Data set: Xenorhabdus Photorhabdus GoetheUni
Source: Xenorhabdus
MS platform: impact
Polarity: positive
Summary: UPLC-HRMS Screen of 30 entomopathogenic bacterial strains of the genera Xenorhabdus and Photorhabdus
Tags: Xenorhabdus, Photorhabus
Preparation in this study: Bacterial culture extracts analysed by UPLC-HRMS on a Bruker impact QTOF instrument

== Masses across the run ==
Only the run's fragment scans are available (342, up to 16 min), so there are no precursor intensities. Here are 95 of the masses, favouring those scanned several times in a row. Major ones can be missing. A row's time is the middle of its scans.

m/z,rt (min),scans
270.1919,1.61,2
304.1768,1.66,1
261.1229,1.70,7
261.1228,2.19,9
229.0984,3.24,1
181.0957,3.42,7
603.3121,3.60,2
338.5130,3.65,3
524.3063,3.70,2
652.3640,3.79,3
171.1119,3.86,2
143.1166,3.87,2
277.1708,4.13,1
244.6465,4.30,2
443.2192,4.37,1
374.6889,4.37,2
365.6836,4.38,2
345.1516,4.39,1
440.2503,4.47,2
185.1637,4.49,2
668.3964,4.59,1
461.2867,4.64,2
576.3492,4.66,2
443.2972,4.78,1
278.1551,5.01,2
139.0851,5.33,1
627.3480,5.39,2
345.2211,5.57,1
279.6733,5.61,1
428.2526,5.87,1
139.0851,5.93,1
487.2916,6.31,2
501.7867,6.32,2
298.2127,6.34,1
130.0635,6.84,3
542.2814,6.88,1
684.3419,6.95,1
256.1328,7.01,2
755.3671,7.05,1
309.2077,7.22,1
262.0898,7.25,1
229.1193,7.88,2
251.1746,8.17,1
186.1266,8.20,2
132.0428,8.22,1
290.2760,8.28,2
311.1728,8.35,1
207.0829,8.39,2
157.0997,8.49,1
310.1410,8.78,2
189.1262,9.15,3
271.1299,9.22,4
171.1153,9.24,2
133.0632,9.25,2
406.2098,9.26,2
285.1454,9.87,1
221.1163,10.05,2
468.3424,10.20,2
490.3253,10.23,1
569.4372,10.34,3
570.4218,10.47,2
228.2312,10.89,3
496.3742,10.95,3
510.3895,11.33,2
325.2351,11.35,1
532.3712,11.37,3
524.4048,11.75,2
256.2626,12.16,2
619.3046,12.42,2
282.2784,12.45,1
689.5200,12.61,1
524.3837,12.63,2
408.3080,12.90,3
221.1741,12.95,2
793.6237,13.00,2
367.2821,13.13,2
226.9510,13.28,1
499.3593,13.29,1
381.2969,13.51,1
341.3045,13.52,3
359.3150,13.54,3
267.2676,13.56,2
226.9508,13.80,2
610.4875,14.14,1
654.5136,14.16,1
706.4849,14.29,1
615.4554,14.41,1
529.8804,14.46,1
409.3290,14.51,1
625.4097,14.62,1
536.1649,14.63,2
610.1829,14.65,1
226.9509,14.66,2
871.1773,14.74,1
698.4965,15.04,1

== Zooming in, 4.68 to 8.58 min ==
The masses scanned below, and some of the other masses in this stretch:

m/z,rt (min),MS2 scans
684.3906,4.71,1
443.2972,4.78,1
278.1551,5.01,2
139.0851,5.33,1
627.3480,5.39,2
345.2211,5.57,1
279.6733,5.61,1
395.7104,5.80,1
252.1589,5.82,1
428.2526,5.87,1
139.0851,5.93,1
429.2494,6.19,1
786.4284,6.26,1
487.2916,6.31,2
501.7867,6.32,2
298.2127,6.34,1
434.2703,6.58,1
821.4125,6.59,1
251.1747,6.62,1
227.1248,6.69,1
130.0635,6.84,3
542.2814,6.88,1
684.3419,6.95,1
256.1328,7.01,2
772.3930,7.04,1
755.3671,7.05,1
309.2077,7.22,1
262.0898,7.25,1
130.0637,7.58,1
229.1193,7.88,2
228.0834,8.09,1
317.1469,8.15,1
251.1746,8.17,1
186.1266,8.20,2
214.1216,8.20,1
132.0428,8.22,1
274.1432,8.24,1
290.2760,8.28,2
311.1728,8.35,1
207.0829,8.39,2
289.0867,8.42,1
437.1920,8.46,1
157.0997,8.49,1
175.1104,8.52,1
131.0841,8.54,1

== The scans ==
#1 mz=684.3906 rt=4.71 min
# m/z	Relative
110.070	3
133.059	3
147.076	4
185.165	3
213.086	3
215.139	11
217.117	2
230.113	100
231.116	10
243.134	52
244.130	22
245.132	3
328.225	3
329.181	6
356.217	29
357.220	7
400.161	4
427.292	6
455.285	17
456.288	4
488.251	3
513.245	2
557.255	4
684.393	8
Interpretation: Ion C31H54N7O10+, likely [M+H]+ of C31H53N7O10; structure open. (p = 0.93). Class: Carboxylic acids and derivatives.
Annotated peaks:
  m/z 147.076 C5H11N2O3+
  m/z 557.255 C23H37N6O10+
  m/z 684.393 C31H54N7O10+ (precursor)

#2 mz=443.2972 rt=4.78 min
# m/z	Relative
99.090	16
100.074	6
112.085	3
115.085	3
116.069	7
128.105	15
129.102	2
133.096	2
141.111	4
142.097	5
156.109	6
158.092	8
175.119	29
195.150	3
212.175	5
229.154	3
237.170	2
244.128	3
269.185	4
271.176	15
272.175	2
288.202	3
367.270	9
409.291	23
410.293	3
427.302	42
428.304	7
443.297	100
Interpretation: Ion C20H39N6O5+, likely [M+H]+ of C20H38N6O5; structure open. (p = 0.98).
Annotated peaks:
  m/z 99.090 C5H11N2+
  m/z 100.074 C5H10NO+
  m/z 112.085 C5H10N3+
  m/z 115.085 C5H11N2O+
  m/z 116.069 C5H10NO2+
  m/z 128.105 C7H14NO+
  m/z 129.102 C6H13N2O+
  m/z 133.096 C5H13N2O2+
  m/z 141.111 C6H13N4+
  m/z 142.097 C6H12N3O+
  m/z 212.175 C11H22N3O+
  m/z 237.170 C12H21N4O+
  m/z 244.128 C10H18N3O4+
  m/z 367.270 C19H35N4O3+
  m/z 443.297 C20H39N6O5+ (precursor)

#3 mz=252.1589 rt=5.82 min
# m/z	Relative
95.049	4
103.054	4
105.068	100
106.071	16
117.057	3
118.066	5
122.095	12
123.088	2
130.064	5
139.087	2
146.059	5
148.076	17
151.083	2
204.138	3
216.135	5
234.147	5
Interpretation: Ion C14H22NO3+, likely [M+H]+ of C14H21NO3; structure open. (p = 0.87).
Annotated peaks:
  m/z 95.049 C6H7O+
  m/z 103.054 C8H7+
  m/z 105.068 C8H9+
  m/z 122.095 C8H12N+
  m/z 130.064 C9H8N+
  m/z 148.076 C9H10NO+
  m/z 216.135 C14H18NO+
  m/z 234.147 C14H20NO2+

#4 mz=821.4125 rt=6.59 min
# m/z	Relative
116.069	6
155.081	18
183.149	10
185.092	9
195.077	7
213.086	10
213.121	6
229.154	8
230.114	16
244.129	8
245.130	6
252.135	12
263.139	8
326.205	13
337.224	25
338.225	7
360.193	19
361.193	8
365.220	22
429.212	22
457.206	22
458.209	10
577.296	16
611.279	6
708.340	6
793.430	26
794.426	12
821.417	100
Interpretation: Ion C41H57N8O10+, likely [M+H]+ of C41H56N8O10; structure open. (p = 0.74).
Annotated peaks:
  m/z 116.069 C5H10NO2+
  m/z 155.081 C7H11N2O2+
  m/z 183.149 C10H19N2O+
  m/z 185.092 C8H13N2O3+
  m/z 213.121 C10H17N2O3+
  m/z 821.417 C41H57N8O10+ (precursor)

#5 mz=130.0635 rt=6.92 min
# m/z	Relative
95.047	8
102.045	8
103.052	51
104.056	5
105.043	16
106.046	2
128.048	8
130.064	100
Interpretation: Ion formula C9H8N+; adduct and structure open. (p = 0.98).
Annotated peaks:
  m/z 103.052 C8H7+
  m/z 130.064 C9H8N+ (precursor)

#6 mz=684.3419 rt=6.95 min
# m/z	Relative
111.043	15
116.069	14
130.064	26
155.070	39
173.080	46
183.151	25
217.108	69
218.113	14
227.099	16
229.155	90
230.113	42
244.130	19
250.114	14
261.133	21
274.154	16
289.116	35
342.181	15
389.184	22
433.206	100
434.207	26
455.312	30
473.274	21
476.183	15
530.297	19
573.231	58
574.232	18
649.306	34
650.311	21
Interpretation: Candidate ion formulas, none certain: C30H54NO16+, score 0.27. Mass differences fit H2O + NH3 to 649.306. By mass alone: 130.064 C9H8N+, 116.069 C5H10NO2+.

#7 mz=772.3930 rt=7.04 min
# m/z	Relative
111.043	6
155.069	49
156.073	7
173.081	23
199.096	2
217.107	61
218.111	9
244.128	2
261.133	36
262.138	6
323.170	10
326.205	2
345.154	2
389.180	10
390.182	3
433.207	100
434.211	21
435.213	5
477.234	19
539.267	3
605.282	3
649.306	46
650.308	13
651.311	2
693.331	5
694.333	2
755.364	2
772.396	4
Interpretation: Ion formula C34H62NO18+; adduct and structure open. (p = 0.95).
Annotated peaks:
  m/z 111.043 C6H7O2+
  m/z 155.069 C8H11O3+
  m/z 173.081 C8H13O4+
  m/z 217.107 C10H17O5+
  m/z 261.133 C12H21O6+
  m/z 433.207 C20H33O10+
  m/z 477.234 C22H37O11+
  m/z 693.331 C32H53O16+
  m/z 772.396 C34H62NO18+ (precursor)

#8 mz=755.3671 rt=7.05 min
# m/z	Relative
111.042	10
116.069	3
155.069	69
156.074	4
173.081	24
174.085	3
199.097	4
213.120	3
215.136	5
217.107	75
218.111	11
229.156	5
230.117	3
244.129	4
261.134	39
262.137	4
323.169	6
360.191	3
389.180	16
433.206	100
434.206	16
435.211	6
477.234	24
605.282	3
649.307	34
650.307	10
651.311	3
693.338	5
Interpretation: Ion formula C34H59O18+; adduct and structure open. (p = 0.95).
Annotated peaks:
  m/z 111.042 C6H7O2+
  m/z 155.069 C8H11O3+
  m/z 173.081 C8H13O4+
  m/z 217.107 C10H17O5+
  m/z 229.156 C16H21O+
  m/z 323.169 C14H27O8+
  m/z 389.180 C18H29O9+
  m/z 433.206 C20H33O10+
  m/z 649.307 C30H49O15+

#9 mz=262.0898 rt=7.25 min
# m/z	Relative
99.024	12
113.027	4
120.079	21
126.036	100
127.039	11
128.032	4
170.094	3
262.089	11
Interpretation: Candidate ion formulas, none certain: C14H16NO2S+, score 0.32.

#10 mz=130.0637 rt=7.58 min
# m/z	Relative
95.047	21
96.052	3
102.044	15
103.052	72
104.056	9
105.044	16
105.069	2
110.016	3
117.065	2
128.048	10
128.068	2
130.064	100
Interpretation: Ion formula probably C9H8N+. The call may need more than this one scan. (p = 0.71).
Annotated peaks:
  m/z 103.052 C8H7+
  m/z 130.064 C9H8N+ (precursor)

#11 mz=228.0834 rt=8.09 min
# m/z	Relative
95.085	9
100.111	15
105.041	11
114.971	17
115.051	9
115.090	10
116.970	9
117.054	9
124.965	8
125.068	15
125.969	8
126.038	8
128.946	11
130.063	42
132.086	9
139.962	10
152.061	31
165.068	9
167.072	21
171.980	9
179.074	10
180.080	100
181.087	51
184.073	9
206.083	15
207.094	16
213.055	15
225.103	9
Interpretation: Candidate ion formulas, none certain: C14H14NS+, score 0.88. If right, neutral C14H13NS, [M+H]+. Assuming C14H14NS+: fragment formulas: 180.080 C13H10N+, 165.068 C13H9+, 130.063 C9H8N+, 115.051 C9H7+. Mass differences fit CH4S to 180.080.

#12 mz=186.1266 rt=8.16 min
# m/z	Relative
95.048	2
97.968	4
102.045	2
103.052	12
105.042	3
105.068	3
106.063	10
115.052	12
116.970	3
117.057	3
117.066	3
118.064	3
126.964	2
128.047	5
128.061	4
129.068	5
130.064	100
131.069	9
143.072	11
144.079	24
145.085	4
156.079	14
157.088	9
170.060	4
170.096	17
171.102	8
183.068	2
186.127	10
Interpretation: Ion C13H16N+, likely [M+H]+ of C13H15N; structure open. (p = 0.82).
Annotated peaks:
  m/z 103.052 C8H7+
  m/z 106.063 C7H8N+
  m/z 115.052 C9H7+
  m/z 128.047 C9H6N+
  m/z 129.068 C10H9+
  m/z 130.064 C9H8N+
  m/z 144.079 C10H10N+
  m/z 156.079 C11H10N+
  m/z 170.096 C12H12N+
  m/z 186.127 C13H16N+ (precursor)

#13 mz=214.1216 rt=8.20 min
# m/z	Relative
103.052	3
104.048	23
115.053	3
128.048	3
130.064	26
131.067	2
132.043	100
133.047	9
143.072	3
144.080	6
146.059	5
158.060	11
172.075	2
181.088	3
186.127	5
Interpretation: Ion formula C14H16NO+; adduct and structure open. (p = 0.99).
Annotated peaks:
  m/z 104.048 C7H6N+
  m/z 130.064 C9H8N+
  m/z 132.043 C8H6NO+
  m/z 144.080 C10H10N+
  m/z 146.059 C9H8NO+
  m/z 158.060 C10H8NO+
  m/z 186.127 C13H16N+

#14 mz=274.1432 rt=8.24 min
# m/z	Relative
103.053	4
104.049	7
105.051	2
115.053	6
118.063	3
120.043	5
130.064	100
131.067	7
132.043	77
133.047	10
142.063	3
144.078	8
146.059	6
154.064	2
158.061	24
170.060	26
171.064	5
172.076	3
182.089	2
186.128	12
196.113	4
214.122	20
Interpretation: Ion C16H20NO3+, likely [M+H]+ of C16H19NO3; structure open. (p = 0.82).
Chance of each structure for C16H19NO3 [M+H]+:
  [1-(1H-indol-3-yl)-4-methyl-3-oxopentan-2-yl] acetate, CC(=O)OC(Cc1c[nH]c2ccccc12)C(=O)C(C)C 0.15
  [1-(1H-indol-3-yl)-4-methyl-2-oxopentan-3-yl] acetate, CC(=O)OC(C(=O)Cc1c[nH]c2ccccc12)C(C)C 0.03
  not listed 0.82
Annotated peaks:
  m/z 104.049 C7H6N+
  m/z 115.053 C9H7+
  m/z 120.043 C7H6NO+
  m/z 130.064 C9H8N+
  m/z 132.043 C8H6NO+
  m/z 144.078 C10H10N+
  m/z 146.059 C9H8NO+
  m/z 170.060 C11H8NO+
  m/z 214.122 C14H16NO+

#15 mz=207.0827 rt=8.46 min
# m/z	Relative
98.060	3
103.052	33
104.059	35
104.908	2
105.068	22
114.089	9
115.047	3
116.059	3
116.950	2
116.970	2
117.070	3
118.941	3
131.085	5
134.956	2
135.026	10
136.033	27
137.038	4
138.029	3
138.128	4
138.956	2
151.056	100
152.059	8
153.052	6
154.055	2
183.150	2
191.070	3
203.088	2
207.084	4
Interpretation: Ion formula probably C12H15OS+. (p = 0.57).
Annotated peaks:
  m/z 103.052 C8H7+
  m/z 105.068 C8H9+
  m/z 131.085 C10H11+
  m/z 135.026 C8H7S+
  m/z 151.056 C9H11S+
  m/z 207.084 C12H15OS+ (precursor)

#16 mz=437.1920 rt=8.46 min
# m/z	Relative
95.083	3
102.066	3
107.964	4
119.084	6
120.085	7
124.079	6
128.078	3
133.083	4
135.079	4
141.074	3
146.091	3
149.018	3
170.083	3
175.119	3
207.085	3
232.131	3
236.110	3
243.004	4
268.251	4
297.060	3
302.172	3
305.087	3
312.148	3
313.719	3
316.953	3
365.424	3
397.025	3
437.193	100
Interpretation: Ion formula probably C24H30NaO6+. This ion alone may not settle the call.

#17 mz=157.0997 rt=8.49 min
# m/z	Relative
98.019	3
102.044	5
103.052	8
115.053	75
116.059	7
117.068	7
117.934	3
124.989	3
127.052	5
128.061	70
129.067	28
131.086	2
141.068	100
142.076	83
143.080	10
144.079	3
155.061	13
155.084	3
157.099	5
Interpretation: Ion formula C12H13+; adduct and structure open. (p = 1.00).
Annotated peaks:
  m/z 103.052 C8H7+
  m/z 115.053 C9H7+
  m/z 117.068 C9H9+
  m/z 127.052 C10H7+
  m/z 141.068 C11H9+
  m/z 157.099 C12H13+ (precursor)

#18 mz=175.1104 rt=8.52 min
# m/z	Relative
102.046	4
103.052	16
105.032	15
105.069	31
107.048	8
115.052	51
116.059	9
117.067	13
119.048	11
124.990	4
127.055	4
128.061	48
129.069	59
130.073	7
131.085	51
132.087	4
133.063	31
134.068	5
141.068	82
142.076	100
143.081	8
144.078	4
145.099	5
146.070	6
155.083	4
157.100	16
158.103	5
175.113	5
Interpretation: Ion formula C12H15O+; adduct and structure open. (p = 1.00).
Annotated peaks:
  m/z 103.052 C8H7+
  m/z 105.032 C7H5O+
  m/z 105.069 C8H9+
  m/z 107.048 C7H7O+
  m/z 115.052 C9H7+
  m/z 117.067 C9H9+
  m/z 119.048 C8H7O+
  m/z 129.069 C10H9+
  m/z 131.085 C10H11+
  m/z 133.063 C9H9O+
  m/z 141.068 C11H9+
  m/z 145.099 C11H13+
  m/z 157.100 C12H13+

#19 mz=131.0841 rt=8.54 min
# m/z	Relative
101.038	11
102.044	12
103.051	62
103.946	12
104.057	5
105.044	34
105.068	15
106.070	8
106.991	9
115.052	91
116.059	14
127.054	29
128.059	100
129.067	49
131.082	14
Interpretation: Ion formula C10H11+; adduct and structure open. Much of the strong signal is not assigned to this ion.

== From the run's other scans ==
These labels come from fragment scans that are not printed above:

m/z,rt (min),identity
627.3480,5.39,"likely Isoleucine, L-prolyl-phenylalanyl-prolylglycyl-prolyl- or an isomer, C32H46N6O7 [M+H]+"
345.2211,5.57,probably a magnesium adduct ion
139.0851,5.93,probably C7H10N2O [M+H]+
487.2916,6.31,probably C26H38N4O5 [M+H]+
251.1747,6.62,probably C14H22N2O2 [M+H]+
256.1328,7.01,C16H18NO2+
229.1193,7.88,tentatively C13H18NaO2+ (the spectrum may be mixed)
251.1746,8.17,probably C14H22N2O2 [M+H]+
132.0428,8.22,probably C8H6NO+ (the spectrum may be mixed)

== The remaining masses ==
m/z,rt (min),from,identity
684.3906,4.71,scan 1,probably C31H53N7O10 [M+H]+
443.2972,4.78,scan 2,probably C20H38N6O5 [M+H]+
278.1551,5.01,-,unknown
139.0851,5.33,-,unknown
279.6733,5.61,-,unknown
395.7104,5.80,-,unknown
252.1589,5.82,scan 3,probably C14H21NO3 [M+H]+
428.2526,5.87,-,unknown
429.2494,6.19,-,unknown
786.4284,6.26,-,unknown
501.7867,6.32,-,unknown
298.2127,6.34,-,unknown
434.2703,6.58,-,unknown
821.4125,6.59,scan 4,probably C41H56N8O10 [M+H]+
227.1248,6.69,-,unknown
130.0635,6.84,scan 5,C9H8N+
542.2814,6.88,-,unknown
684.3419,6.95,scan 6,unknown
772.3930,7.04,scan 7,C34H62NO18+
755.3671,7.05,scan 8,C34H59O18+
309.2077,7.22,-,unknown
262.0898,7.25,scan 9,unknown
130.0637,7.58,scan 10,tentatively C9H8N+
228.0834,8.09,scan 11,unknown
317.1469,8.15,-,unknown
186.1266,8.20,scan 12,probably C13H15N [M+H]+
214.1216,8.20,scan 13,C14H16NO+
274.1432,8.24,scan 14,probably C16H19NO3 [M+H]+
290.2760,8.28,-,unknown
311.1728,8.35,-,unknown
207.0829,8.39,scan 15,tentatively C12H15OS+
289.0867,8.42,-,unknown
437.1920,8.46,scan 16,tentatively C24H30NaO6+
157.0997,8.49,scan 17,C12H13+
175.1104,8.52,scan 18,C12H15O+
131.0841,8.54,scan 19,probably C10H11+ (the spectrum may be mixed)